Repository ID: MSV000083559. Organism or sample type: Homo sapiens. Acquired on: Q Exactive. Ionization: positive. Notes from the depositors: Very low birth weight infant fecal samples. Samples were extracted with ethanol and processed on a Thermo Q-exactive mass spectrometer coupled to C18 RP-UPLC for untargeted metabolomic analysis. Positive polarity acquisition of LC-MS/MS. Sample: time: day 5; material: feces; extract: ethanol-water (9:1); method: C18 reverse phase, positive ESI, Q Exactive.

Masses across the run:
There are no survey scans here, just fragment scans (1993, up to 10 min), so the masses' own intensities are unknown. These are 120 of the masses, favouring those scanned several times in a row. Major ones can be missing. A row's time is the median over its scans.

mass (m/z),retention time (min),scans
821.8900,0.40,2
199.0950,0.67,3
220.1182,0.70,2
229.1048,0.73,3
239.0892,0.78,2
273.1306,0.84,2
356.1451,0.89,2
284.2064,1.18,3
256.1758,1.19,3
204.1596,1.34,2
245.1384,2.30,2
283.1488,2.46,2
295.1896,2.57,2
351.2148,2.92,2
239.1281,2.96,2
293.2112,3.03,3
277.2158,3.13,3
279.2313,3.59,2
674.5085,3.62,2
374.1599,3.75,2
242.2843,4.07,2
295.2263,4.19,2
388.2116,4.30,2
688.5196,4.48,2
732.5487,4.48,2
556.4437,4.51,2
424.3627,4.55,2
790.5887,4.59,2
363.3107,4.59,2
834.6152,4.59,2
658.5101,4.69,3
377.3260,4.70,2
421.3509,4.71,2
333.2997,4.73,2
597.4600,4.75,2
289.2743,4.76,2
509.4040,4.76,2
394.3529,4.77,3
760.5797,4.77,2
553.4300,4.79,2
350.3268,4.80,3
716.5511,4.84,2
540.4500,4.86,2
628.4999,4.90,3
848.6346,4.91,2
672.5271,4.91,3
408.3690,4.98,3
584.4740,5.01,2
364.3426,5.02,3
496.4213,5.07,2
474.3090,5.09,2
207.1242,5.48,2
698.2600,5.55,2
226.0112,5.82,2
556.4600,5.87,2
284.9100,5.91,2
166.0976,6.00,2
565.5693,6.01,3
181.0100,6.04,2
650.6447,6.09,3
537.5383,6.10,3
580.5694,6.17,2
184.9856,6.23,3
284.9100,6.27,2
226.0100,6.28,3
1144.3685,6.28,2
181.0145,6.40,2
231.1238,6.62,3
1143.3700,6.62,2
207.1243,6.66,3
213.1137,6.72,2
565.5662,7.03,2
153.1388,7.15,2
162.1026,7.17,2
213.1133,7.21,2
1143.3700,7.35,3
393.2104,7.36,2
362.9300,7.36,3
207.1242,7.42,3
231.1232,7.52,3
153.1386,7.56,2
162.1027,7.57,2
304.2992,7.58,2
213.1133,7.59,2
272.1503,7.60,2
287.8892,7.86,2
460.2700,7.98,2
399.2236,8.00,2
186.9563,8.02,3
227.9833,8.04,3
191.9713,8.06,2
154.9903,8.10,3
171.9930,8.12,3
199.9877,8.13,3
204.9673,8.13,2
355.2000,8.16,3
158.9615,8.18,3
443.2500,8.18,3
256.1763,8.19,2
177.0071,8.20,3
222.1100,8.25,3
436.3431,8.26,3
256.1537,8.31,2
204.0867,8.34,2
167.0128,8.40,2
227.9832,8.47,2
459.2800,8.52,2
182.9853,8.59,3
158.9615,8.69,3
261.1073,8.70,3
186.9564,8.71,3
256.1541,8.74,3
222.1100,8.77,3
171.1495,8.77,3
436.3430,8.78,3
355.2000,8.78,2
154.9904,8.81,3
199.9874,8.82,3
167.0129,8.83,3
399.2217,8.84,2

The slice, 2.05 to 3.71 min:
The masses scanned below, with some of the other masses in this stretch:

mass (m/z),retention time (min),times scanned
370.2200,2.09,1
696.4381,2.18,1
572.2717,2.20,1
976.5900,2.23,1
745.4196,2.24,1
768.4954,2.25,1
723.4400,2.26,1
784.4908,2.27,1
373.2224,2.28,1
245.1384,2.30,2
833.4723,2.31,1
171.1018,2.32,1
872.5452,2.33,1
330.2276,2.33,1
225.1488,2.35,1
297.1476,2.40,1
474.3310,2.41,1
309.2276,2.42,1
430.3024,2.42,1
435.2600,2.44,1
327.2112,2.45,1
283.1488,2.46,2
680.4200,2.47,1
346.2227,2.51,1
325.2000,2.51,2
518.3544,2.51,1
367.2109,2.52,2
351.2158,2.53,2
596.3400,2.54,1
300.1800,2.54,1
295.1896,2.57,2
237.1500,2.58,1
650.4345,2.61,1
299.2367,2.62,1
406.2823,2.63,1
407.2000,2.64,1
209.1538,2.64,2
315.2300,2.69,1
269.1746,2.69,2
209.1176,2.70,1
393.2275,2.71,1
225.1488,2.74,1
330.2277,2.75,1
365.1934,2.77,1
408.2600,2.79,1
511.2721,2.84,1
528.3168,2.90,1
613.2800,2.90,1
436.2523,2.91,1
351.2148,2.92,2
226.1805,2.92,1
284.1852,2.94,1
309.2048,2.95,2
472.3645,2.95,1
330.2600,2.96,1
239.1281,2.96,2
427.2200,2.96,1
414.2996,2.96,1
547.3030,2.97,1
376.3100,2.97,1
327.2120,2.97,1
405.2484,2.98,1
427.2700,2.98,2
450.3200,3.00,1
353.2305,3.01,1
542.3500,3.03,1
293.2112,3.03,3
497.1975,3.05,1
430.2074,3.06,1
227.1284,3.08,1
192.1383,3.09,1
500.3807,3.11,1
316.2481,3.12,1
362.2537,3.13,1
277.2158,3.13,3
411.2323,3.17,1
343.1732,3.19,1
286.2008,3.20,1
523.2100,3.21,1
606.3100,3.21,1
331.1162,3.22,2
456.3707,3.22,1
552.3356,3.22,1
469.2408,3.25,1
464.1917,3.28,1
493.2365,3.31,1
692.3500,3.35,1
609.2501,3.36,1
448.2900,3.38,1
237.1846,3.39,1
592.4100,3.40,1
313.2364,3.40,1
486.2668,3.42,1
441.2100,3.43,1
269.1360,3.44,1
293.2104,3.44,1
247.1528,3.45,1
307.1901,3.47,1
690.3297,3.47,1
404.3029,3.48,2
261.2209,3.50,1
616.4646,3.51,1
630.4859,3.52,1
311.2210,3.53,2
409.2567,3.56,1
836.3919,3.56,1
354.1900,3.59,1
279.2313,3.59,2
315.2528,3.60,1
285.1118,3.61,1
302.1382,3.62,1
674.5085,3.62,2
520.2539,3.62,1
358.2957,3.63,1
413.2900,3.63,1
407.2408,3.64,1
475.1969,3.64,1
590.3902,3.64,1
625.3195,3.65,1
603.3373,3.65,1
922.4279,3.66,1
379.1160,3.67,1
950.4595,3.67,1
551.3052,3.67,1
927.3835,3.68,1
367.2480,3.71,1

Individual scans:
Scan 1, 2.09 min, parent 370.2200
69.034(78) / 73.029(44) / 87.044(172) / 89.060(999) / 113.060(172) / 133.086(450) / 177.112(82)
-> By mass alone: 89.060 C4H9O2+, 87.044 C4H7O2+, 69.034 C4H5O+. Possible markers: 89.060 (polyethylene glycol unit). Formula: undetermined. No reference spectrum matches.

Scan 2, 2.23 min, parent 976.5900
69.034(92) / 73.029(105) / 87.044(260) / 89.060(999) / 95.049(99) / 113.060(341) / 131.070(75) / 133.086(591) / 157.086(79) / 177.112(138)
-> By mass alone: 89.060 C4H9O2+, 87.044 C4H7O2+, 73.029 C3H5O2+, 69.034 C4H5O+. Possible markers: 89.060 (polyethylene glycol unit). Formula: undetermined. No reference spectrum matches.

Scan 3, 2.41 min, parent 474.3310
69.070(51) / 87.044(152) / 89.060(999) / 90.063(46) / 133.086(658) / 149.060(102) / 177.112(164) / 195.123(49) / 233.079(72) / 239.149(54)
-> Assigned ions: 133.086 C6H13O3+, 89.060 C4H9O2+. Ion C21H48NO10+, likely [M+NH4]+ of C21H44O10; structure open. Likely class: Organooxygen compounds.
Structure candidates for C21H44O10 [M+NH4]+, most likely first: CCCOCCOCCOCCOCCOCCOCCOCCOCCOCCO 10%; CC(O)COC(C)COC(C)COCCOCCOCCOCCOCCOCCO (in silico) 8%; CC(CO)OCC(C)OCC(C)OCCOCCOCCOCCOCCOCCO (in silico) 7%; CC(C)OCCOCCOCCOCCOCCOCCOCCOCCOCCO 3%; something else 72%

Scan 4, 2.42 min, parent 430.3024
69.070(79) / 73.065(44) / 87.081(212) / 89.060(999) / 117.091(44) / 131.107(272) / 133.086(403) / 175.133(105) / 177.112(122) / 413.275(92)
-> Assigned product ions: 133.086 C6H13O3+, 131.107 C7H15O2+, 89.060 C4H9O2+, 87.081 C5H11O+. [M+NH4]+ of C19H40O9; best candidate, uncertain: CCCOCCOCCOCCOCCOCCOCCOCCOCCO.
Structure candidates for C19H40O9 [M+NH4]+, most likely first: CCCOCCOCCOCCOCCOCCOCCOCCOCCO 55%; CC(C)OCCOCCOCCOCCOCCOCCOCCOCCO 7%; something else 38%

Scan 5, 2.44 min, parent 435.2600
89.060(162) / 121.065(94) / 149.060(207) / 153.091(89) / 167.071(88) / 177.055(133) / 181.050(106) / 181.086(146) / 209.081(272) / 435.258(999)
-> Comes out with scan 4, and together they fit one molecule, C19H40O9, as [M+NH4]+ there and [M+Na]+ here. Without that clue: By mass alone: 89.060 C4H9O2+. Possible markers: 89.060 (polyethylene glycol unit). Ranked ion formulas (unconfirmed): C22H35N4O5+ 0.08. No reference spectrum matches.

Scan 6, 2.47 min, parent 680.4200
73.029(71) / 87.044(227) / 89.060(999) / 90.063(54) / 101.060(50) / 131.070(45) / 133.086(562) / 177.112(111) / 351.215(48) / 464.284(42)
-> By mass alone: 89.060 C4H9O2+, 87.044 C4H7O2+, 73.029 C3H5O2+. Possible markers: 89.060 (polyethylene glycol unit). Ranked ion formulas (unconfirmed): C37H62NO8S+ 0.11. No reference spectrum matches.

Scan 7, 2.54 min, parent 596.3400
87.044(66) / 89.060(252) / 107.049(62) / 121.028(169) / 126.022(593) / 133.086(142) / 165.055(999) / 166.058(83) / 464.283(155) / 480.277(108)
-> By mass alone: 89.060 C4H9O2+, 87.044 C4H7O2+. Possible markers: 89.060 (polyethylene glycol unit). Formula: undetermined. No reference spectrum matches.

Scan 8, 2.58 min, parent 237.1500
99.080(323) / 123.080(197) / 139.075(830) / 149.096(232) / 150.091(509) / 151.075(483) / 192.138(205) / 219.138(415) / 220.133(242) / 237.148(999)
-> Fragment formulas: 219.138 C14H19O2+, 151.075 C9H11O2+, 139.075 C8H11O2+, 99.080 C6H11O+. Ion C14H21O3+, likely [M+H]+ of C14H20O3; structure open.

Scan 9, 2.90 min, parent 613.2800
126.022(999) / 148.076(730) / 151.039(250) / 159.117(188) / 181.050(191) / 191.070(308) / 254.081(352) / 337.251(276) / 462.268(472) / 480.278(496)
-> Assigned ions: 480.278 C22H42NO10+, 462.268 C22H40NO9+, 148.076 C9H10NO+, 126.022 C2H8NO3S+. Ion C26H49N2O10S2+, likely [M+NH4]+ of C26H45NO10S2; structure open. Likely class: Steroids and steroid derivatives.
Structure candidates for C26H45NO10S2 [M+NH4]+, most likely first: CC(CCC(=O)NCCS(=O)(=O)O)C1CCC2C3C(OS(=O)(=O)O)C(O)C4CC(O)CCC4(C)C3CCC12C 16%; something else 84%

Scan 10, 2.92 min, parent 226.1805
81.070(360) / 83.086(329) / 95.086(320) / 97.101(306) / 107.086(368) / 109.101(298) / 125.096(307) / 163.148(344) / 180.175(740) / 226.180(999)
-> Fragments: 180.175 C12H22N+, 107.086 C8H11+. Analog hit: FA 13:1;O2 | [M+H-H2O]+ | delta -0.9840 | +HN -O. That gives C13H24NO2+. The formula is firmer than the structure.

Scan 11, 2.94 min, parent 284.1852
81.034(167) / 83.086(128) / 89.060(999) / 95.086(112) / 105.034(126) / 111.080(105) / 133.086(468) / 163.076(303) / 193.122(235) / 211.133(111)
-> Losses from the precursor: C3H9NO2 to 193.122. Assigned product ions: 193.122 C12H17O2+, 105.034 C7H5O+, 83.086 C6H11+, 81.034 C5H5O+. Ion formula probably C15H26NO4+.

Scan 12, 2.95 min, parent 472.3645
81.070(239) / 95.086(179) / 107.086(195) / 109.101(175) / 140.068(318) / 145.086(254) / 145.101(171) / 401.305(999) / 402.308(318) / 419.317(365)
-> Peaks explained: 419.317 C26H43O4+, 401.305 C26H41O3+, 145.086 C7H13O3+. Tentatively 27-Norcholestanehexol, CC(CCC(O)C(O)CO)C1CCC2C3C(O)CC4CC(O)CCC4(C)C3CC(O)C12C or a related isomer (C26H46O6, [M+NH4]+). Likely class: Steroids and steroid derivatives.
Structure candidates for C26H46O6 [M+NH4]+, most likely first: 27-Norcholestanehexol, CC(CCC(O)C(O)CO)C1CCC2C3C(O)CC4CC(O)CCC4(C)C3CC(O)C12C 44%; something else 56%

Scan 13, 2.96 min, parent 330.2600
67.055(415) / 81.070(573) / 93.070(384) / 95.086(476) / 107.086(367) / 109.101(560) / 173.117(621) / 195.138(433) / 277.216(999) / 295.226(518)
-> By mass alone: 109.101 C8H13+, 95.086 C7H11+, 93.070 C7H9+, 81.070 C6H9+, 67.055 C5H7+. Formula: undetermined. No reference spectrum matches.

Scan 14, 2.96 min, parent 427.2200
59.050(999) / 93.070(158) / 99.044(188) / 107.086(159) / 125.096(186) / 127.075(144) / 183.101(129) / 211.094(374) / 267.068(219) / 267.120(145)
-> By mass alone: 107.086 C8H11+, 93.070 C7H9+, 59.050 C3H7O+. Formula: undetermined. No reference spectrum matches.

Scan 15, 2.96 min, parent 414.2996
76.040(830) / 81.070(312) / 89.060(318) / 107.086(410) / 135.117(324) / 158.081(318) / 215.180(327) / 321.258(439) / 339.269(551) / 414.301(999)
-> Assigned ions: 339.269 C24H35O+, 321.258 C24H33+, 215.180 C16H23+, 135.117 C10H15+, 107.086 C8H11+, 76.040 C2H6NO2+. Composition C26H40NO3+; not identified further. Likely class: Steroids and steroid derivatives. Possibly formed in the source.

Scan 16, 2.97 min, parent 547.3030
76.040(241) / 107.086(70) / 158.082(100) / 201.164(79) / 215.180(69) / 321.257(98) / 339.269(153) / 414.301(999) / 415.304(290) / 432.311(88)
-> Ion formula probably C26H47N2O8S+. This ion alone may not settle the call.

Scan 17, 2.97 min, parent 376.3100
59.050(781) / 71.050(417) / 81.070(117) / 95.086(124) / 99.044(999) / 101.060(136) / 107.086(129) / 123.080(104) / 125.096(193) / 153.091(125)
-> By mass alone: 107.086 C8H11+, 95.086 C7H11+, 81.070 C6H9+, 71.050 C4H7O+, 59.050 C3H7O+. Formula: undetermined. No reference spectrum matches.

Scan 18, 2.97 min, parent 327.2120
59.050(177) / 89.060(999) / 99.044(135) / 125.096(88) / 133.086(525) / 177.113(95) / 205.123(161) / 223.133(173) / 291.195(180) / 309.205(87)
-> By mass alone: 89.060 C4H9O2+, 59.050 C3H7O+. Possible markers: 89.060 (polyethylene glycol unit). Formula: undetermined. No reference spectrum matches.

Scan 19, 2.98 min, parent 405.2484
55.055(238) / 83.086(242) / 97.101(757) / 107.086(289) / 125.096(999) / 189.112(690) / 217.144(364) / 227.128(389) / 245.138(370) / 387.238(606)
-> Losses from the precursor: H2O to 387.238. Fragment formulas: 387.238 C20H35O7+, 245.138 C12H21O5+, 227.128 C12H19O4+, 189.112 C9H17O4+, 125.096 C8H13O+, 97.101 C7H13+. Ion formula probably C20H37O8+.

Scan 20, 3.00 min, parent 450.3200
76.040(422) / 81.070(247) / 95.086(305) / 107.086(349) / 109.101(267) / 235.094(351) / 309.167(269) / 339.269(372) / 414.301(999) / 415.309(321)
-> Assigned ions: 414.301 C26H40NO3+, 339.269 C24H35O+, 107.086 C8H11+, 76.040 C2H6NO2+. Glycoursodeoxycholic acid, CC(CCC(=O)NCC(=O)O)C1CCC2C3C(O)CC4CC(O)CCC4(C)C3CCC12C or a close isomer (C26H43NO5, [M+H]+). Likely class: Steroids and steroid derivatives.

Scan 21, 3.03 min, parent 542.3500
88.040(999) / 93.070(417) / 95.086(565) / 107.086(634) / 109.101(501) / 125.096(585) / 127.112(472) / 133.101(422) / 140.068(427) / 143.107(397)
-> Ion C29H52NO6S+, likely [M+H]+ of C29H51NO6S; structure open. Likely class: Steroids and steroid derivatives. A better scan would help confirm this.

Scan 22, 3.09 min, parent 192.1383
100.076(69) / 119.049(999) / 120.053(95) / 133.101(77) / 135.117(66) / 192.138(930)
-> Neutral losses: C4H11N (diethylamine) to 119.049. [M+H]+ of C12H17NO. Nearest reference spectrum DEET, CCN(CC)C(=O)c1cccc(C)c1; the fit is partial, so an isomer is as likely. Compound class: Benzene and substituted derivatives.

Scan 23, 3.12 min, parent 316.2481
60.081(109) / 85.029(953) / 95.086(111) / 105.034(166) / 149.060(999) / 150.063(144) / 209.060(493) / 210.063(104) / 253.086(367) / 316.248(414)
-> Assigned ions: 149.060 C9H9O2+, 105.034 C7H5O+, 95.086 C7H11+, 85.029 C4H5O2+. acylcarnitine; CAR 10:0; C17H33NO4; [M+H]+.

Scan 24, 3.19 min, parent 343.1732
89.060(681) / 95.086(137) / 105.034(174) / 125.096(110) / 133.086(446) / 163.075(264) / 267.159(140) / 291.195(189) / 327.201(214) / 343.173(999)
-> By mass alone: 95.086 C7H11+, 89.060 C4H9O2+. Possible markers: 89.060 (polyethylene glycol unit). Ranked ion formulas (unconfirmed): C17H27O7+ 0.14; C15H28NaO7+ 0.08. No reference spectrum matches.

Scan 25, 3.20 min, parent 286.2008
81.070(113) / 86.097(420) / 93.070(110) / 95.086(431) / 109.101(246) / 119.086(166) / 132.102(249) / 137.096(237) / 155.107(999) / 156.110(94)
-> Fragments: 155.107 C9H15O2+, 95.086 C7H11+, 86.097 C5H12N+. Composition C15H28NO4+; not identified further.

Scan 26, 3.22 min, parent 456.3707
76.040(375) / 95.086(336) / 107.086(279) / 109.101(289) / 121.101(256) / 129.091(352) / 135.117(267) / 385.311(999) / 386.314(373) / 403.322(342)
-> Peaks explained: 385.311 C26H41O2+, 129.091 C7H13O2+. Composition C26H50NO5+; not identified further. Likely class: Steroids and steroid derivatives.

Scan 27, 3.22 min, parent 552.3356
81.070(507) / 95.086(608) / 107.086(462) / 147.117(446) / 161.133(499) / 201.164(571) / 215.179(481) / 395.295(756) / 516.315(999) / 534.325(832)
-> Peaks explained: 516.315 C30H46NO4S+, 395.295 C27H39O2+, 95.086 C7H11+. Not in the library, but it fragments like Cys-UDCA (CC(CCC(=O)NC(CS)C(=O)O)C1CCC2C3C(O)CC4CC(O)CCC4(C)C3CCC12C) offset by +56.0262 = +C3H4O. Likely C30H49NO6S, observed as [M+H]+. The link is tentative.

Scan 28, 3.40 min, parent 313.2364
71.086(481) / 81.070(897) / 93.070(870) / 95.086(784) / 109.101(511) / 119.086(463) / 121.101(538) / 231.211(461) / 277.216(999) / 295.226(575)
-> Assigned product ions: 277.216 C18H29O2+, 95.086 C7H11+, 93.070 C7H9+, 81.070 C6H9+. Level 3: related to the [M+H-H2O]+ ion of 8-hydroxy-8-(3-octyloxiran-2-yl)octanoic acid, CCCCCCCCC1OC1C(O)CCCCCCC(=O)O, with +O (+15.9949 Da). That gives C18H33O4+. Treat the relationship as a lead only.

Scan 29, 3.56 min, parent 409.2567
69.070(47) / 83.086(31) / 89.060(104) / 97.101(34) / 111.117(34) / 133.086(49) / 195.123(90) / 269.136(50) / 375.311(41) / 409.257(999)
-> Ion C21H38NaO6+, likely [M+Na]+ of C21H38O6; structure open. This ion alone may not settle the call.

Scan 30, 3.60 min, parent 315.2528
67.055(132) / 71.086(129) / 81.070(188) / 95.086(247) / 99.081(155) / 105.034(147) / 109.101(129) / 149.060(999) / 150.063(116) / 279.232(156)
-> The precursor loses H4O2 (two waters) to 279.232. C18H34O4, [M+H]+: FA 18:1;O2 or an isomer (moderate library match). Class: fatty acid.

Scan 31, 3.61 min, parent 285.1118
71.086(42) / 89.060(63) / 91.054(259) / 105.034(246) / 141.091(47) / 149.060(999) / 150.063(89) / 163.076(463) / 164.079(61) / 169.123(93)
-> Assigned ions: 163.076 C10H11O2+, 149.060 C9H9O2+. [M+H]+ of C17H16O4; best candidate, uncertain: 2-(2-phenylacetyl)oxyethyl benzoate, O=C(Cc1ccccc1)OCCOC(=O)c1ccccc1. Likely class: Benzene and substituted derivatives.
Structure candidates for C17H16O4 [M+H]+, most likely first: 2-(2-phenylacetyl)oxyethyl benzoate, O=C(Cc1ccccc1)OCCOC(=O)c1ccccc1 52%; something else 48%

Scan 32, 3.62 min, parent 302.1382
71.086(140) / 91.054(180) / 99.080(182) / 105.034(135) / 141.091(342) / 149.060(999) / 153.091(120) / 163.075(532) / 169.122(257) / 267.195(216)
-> Comes out with scan 31, and together they fit one molecule, C17H16O4, as [M+H]+ there and [M+NH4]+ here. So this ion is probably C17H20NO4+.
Structure candidates for C17H16O4 [M+NH4]+, most likely first: 2-(2-phenylacetyl)oxyethyl benzoate, O=C(Cc1ccccc1)OCCOC(=O)c1ccccc1 39%; something else 61%

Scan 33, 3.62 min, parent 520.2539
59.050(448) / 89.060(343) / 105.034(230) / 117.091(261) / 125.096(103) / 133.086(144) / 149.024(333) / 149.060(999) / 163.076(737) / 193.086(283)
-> Assigned ions: 193.086 C11H13O3+, 163.076 C10H11O2+, 149.060 C9H9O2+, 149.024 C8H5O3+, 89.060 C4H9O2+, 59.050 C3H7O+. Ion formula probably C27H38NO9+.

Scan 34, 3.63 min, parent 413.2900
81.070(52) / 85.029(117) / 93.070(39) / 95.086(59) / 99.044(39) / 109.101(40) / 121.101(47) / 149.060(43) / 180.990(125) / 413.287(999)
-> Assigned ions: 95.086 C7H11+, 85.029 C4H5O2+. Ion formula probably C23H41O6+.

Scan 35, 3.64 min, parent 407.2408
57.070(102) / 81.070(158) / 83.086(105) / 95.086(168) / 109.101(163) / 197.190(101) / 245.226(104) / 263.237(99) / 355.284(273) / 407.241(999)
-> By mass alone: 109.101 C8H13+, 95.086 C7H11+, 83.086 C6H11+, 81.070 C6H9+, 57.070 C4H9+. Formula: undetermined. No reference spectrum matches.

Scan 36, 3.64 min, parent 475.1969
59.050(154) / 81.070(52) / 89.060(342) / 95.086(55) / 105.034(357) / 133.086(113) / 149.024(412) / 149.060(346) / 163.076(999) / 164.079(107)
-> Peaks explained: 163.076 C10H11O2+, 149.024 C8H5O3+. Tentatively O=C(OCCOCCOCCOCCOCCOC(=O)c1ccccc1)C(=O)c1ccccc1 or a related isomer (C25H30O9, [M+H]+).
Structure candidates for C25H30O9 [M+H]+, most likely first: O=C(OCCOCCOCCOCCOCCOC(=O)c1ccccc1)C(=O)c1ccccc1 16%; something else 84%

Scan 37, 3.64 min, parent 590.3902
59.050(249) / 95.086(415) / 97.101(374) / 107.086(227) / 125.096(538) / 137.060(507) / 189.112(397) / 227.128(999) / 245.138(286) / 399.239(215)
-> By mass alone: 107.086 C8H11+, 97.101 C7H13+, 95.086 C7H11+, 59.050 C3H7O+. Ranked ion formulas (unconfirmed): C30H56NO10+ 0.40. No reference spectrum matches.

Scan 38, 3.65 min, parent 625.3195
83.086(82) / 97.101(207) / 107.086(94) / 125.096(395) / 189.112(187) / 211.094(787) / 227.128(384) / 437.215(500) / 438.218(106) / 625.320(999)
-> Ion formula probably C30H50NaO12+.

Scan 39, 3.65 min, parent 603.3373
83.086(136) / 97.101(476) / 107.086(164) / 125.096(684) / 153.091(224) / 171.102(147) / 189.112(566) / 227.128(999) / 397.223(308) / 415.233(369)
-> Assigned product ions: 227.128 C12H19O4+, 189.112 C9H17O4+, 125.096 C8H13O+, 97.101 C7H13+. Ion formula probably C30H51O12+.

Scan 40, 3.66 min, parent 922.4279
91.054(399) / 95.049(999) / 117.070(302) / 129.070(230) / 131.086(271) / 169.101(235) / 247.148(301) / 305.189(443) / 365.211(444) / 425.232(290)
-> By mass alone: 169.101 C13H13+, 131.086 C10H11+, 129.070 C10H9+, 117.070 C9H9+, 91.054 C7H7+. Possible markers: 91.054 (benzyl or tropylium). Formula: undetermined. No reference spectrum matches.

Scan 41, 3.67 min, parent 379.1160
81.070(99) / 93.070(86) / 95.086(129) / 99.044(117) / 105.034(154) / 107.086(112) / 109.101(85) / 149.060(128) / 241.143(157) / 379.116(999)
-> Peaks explained: 149.060 C9H9O2+, 107.086 C8H11+, 105.034 C7H5O+, 99.044 C5H7O2+, 95.086 C7H11+, 81.070 C6H9+. Ion formula probably C20H20NaO6+.

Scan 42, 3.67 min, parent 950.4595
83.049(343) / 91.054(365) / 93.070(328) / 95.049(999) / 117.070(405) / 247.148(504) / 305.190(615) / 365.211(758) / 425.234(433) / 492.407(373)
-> By mass alone: 117.070 C9H9+, 93.070 C7H9+, 91.054 C7H7+. Possible markers: 91.054 (benzyl or tropylium). Formula: undetermined. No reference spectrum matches.

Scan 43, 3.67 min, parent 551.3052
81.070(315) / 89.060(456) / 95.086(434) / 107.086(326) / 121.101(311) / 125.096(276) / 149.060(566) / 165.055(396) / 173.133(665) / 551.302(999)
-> Fragment formulas: 173.133 C13H17+, 149.060 C9H9O2+. Ion C30H47O7S+, likely [M+H]+ of C30H46O7S; structure open. Likely class: Prenol lipids.
Structure candidates for C30H46O7S [M+H]+, most likely first: CC1(C(=O)O)CCC2(C)CCC3(C)C(=CC(=O)C4C5(C)CCC(OS(=O)(=O)O)C(C)(C)C5CCC43C)C2C1 (in silico) 19%; something else 81%

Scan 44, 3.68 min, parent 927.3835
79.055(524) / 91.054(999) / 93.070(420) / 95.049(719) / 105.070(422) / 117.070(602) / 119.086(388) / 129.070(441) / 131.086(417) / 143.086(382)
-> By mass alone: 129.070 C10H9+, 117.070 C9H9+, 105.070 C8H9+, 91.054 C7H7+, 79.055 C6H7+. Possible markers: 91.054 (benzyl or tropylium). Formula: undetermined. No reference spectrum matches.

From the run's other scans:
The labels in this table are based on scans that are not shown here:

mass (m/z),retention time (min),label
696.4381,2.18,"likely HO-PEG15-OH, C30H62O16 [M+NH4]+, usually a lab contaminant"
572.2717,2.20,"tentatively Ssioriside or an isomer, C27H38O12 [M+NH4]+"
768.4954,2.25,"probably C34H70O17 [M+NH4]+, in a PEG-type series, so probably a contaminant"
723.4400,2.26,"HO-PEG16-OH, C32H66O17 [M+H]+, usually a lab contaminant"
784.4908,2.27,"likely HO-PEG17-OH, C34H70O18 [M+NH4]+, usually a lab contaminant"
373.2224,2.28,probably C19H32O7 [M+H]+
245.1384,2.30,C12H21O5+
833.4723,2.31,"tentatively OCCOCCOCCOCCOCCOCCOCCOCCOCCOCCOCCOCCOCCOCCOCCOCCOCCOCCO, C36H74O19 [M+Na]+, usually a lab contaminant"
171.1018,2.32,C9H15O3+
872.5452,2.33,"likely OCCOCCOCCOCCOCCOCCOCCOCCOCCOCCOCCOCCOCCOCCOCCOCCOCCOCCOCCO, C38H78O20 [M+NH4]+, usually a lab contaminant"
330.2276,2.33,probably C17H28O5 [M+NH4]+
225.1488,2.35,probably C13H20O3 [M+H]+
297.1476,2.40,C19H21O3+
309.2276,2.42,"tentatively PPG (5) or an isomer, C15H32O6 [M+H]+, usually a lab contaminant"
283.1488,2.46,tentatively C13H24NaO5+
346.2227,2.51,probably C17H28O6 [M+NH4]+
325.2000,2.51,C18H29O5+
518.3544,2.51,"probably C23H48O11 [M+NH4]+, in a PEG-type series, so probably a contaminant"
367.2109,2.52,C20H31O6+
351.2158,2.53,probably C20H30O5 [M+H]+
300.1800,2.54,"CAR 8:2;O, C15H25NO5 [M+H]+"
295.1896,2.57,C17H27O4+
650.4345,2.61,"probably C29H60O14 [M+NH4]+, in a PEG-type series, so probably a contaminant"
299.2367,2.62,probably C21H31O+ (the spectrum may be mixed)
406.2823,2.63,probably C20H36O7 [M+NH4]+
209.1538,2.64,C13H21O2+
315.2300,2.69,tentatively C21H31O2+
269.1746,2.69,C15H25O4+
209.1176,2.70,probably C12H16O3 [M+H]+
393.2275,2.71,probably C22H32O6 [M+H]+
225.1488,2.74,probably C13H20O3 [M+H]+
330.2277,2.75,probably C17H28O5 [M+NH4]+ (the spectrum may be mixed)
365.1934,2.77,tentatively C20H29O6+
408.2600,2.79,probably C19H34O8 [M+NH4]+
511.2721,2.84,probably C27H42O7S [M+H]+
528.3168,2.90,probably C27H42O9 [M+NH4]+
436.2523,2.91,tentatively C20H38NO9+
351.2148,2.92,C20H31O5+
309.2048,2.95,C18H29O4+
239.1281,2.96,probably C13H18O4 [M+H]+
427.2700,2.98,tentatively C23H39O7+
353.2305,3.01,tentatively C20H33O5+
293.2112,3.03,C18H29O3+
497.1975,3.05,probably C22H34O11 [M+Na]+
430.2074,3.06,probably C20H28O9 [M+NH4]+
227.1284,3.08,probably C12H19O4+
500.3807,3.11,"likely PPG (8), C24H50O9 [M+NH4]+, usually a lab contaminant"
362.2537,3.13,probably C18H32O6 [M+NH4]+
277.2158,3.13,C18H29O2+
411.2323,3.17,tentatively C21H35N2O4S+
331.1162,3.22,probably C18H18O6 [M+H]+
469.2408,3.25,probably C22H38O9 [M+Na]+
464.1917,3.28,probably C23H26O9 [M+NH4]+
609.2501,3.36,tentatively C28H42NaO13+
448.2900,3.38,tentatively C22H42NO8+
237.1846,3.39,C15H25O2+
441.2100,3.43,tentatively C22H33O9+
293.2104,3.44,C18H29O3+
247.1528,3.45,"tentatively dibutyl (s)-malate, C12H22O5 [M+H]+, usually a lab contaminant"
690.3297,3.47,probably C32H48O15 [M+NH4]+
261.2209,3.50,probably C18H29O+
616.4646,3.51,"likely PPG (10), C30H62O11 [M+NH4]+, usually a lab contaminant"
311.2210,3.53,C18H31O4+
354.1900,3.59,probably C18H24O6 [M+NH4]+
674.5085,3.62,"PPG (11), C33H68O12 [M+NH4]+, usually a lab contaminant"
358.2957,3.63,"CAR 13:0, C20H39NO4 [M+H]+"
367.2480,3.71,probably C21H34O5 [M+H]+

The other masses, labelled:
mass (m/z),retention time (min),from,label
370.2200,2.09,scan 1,unassigned
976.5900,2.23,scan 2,unassigned
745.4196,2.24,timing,"probably [M+Na]+ of the molecule that gives 723.4400 (HO-PEG16-OH), usually a lab contaminant"
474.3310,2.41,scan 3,"probably C21H44O10 [M+NH4]+, in a PEG-type series, so probably a contaminant"
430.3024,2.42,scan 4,"tentatively CCCOCCOCCOCCOCCOCCOCCOCCOCCO, C19H40O9 [M+NH4]+, usually a lab contaminant"
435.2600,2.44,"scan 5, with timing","probably [M+Na]+ of the molecule that gives 430.3024 (tentatively CCCOCCOCCOCCOCCOCCOCCOCCOCCO), usually a lab contaminant"
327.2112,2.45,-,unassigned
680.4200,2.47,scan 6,unassigned
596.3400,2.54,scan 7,unassigned
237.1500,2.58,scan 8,probably C14H20O3 [M+H]+
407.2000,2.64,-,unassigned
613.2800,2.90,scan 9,probably C26H45NO10S2 [M+NH4]+
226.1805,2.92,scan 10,C13H24NO2+
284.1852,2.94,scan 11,tentatively C15H26NO4+
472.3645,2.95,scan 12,"tentatively 27-Norcholestanehexol or an isomer, C26H46O6 [M+NH4]+"
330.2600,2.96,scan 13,unassigned
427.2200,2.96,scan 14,unassigned
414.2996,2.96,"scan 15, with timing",probably [M+H-2H2O]+ of the molecule that gives 450.3200 (Glycoursodeoxycholic acid or an isomer)
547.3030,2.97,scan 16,tentatively C26H47N2O8S+
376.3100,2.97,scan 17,unassigned
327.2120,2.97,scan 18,unassigned
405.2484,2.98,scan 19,tentatively C20H37O8+
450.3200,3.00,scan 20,"Glycoursodeoxycholic acid or an isomer, C26H43NO5 [M+H]+"
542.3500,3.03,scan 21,probably C29H51NO6S [M+H]+
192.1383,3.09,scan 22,"tentatively DEET or an isomer, C12H17NO [M+H]+"
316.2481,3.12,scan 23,"CAR 10:0, C17H33NO4 [M+H]+"
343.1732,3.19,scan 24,unassigned
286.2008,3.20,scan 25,C15H28NO4+
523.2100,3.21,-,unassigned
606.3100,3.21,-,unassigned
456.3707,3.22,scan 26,C26H50NO5+
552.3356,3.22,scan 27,probably C30H49NO6S [M+H]+
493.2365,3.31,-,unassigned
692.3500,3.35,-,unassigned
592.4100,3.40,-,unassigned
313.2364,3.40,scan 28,C18H33O4+
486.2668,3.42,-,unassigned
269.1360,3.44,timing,"probably [M+Na]+ of the molecule that gives 247.1528 (tentatively dibutyl (s)-malate), usually a lab contaminant"
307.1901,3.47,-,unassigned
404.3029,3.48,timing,probably [M+NH4]+ of the molecule that gives 409.2567 (C21H38O6)
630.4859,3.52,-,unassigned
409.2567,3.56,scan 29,probably C21H38O6 [M+Na]+
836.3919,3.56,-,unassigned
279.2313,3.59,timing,probably [M+H-2H2O]+ of the molecule that gives 315.2528 (tentatively FA 18:1;O2 or an isomer)
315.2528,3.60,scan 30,"tentatively FA 18:1;O2 or an isomer, C18H34O4 [M+H]+"
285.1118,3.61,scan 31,"tentatively 2-(2-phenylacetyl)oxyethyl benzoate, C17H16O4 [M+H]+"
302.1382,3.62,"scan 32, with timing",probably [M+NH4]+ of the molecule that gives 285.1118 (tentatively 2-(2-phenylacetyl)oxyethyl benzoate)
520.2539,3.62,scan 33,tentatively C27H38NO9+
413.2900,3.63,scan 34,tentatively C23H41O6+
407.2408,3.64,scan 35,unassigned
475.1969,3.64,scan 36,"tentatively O=C(OCCOCCOCCOCCOCCOC(=O)c1ccccc1)C(=O)c1ccccc1 or an isomer, C25H30O9 [M+H]+, usually a lab contaminant"
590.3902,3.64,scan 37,unassigned
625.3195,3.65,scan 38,tentatively C30H50NaO12+
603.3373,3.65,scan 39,tentatively C30H51O12+
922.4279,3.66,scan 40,unassigned
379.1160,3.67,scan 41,tentatively C20H20NaO6+
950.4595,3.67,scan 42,unassigned
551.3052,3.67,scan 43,probably C30H46O7S [M+H]+
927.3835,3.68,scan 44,unassigned

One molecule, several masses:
- At 2.26 min, 2 masses probably come from one molecule, HO-PEG16-OH (C32H66O17), usually a lab contaminant: 723.4400 [M+H]+ and 745.4196 [M+Na]+.
- At 2.42 min, 2 masses probably come from one molecule, tentatively CCCOCCOCCOCCOCCOCCOCCOCCOCCO (C19H40O9), usually a lab contaminant: 430.3024 [M+NH4]+ and 435.2600 [M+Na]+.
- At 3.00 min, 2 masses probably come from one molecule, Glycoursodeoxycholic acid or an isomer (C26H43NO5): 450.3200 [M+H]+ and 414.2996 [M+H-2H2O]+.
- At 3.45 min, 2 masses probably come from one molecule, tentatively dibutyl (s)-malate (C12H22O5), usually a lab contaminant: 247.1528 [M+H]+ and 269.1360 [M+Na]+.
- At 3.56 min, 2 masses probably come from one molecule, C21H38O6: 409.2567 [M+Na]+ and 404.3029 [M+NH4]+.
- At 3.60 min, 2 masses probably come from one molecule, tentatively FA 18:1;O2 or an isomer (C18H34O4): 315.2528 [M+H]+ and 279.2313 [M+H-2H2O]+.
- At 3.61 min, 2 masses probably come from one molecule, tentatively 2-(2-phenylacetyl)oxyethyl benzoate (C17H16O4): 285.1118 [M+H]+ and 302.1382 [M+NH4]+.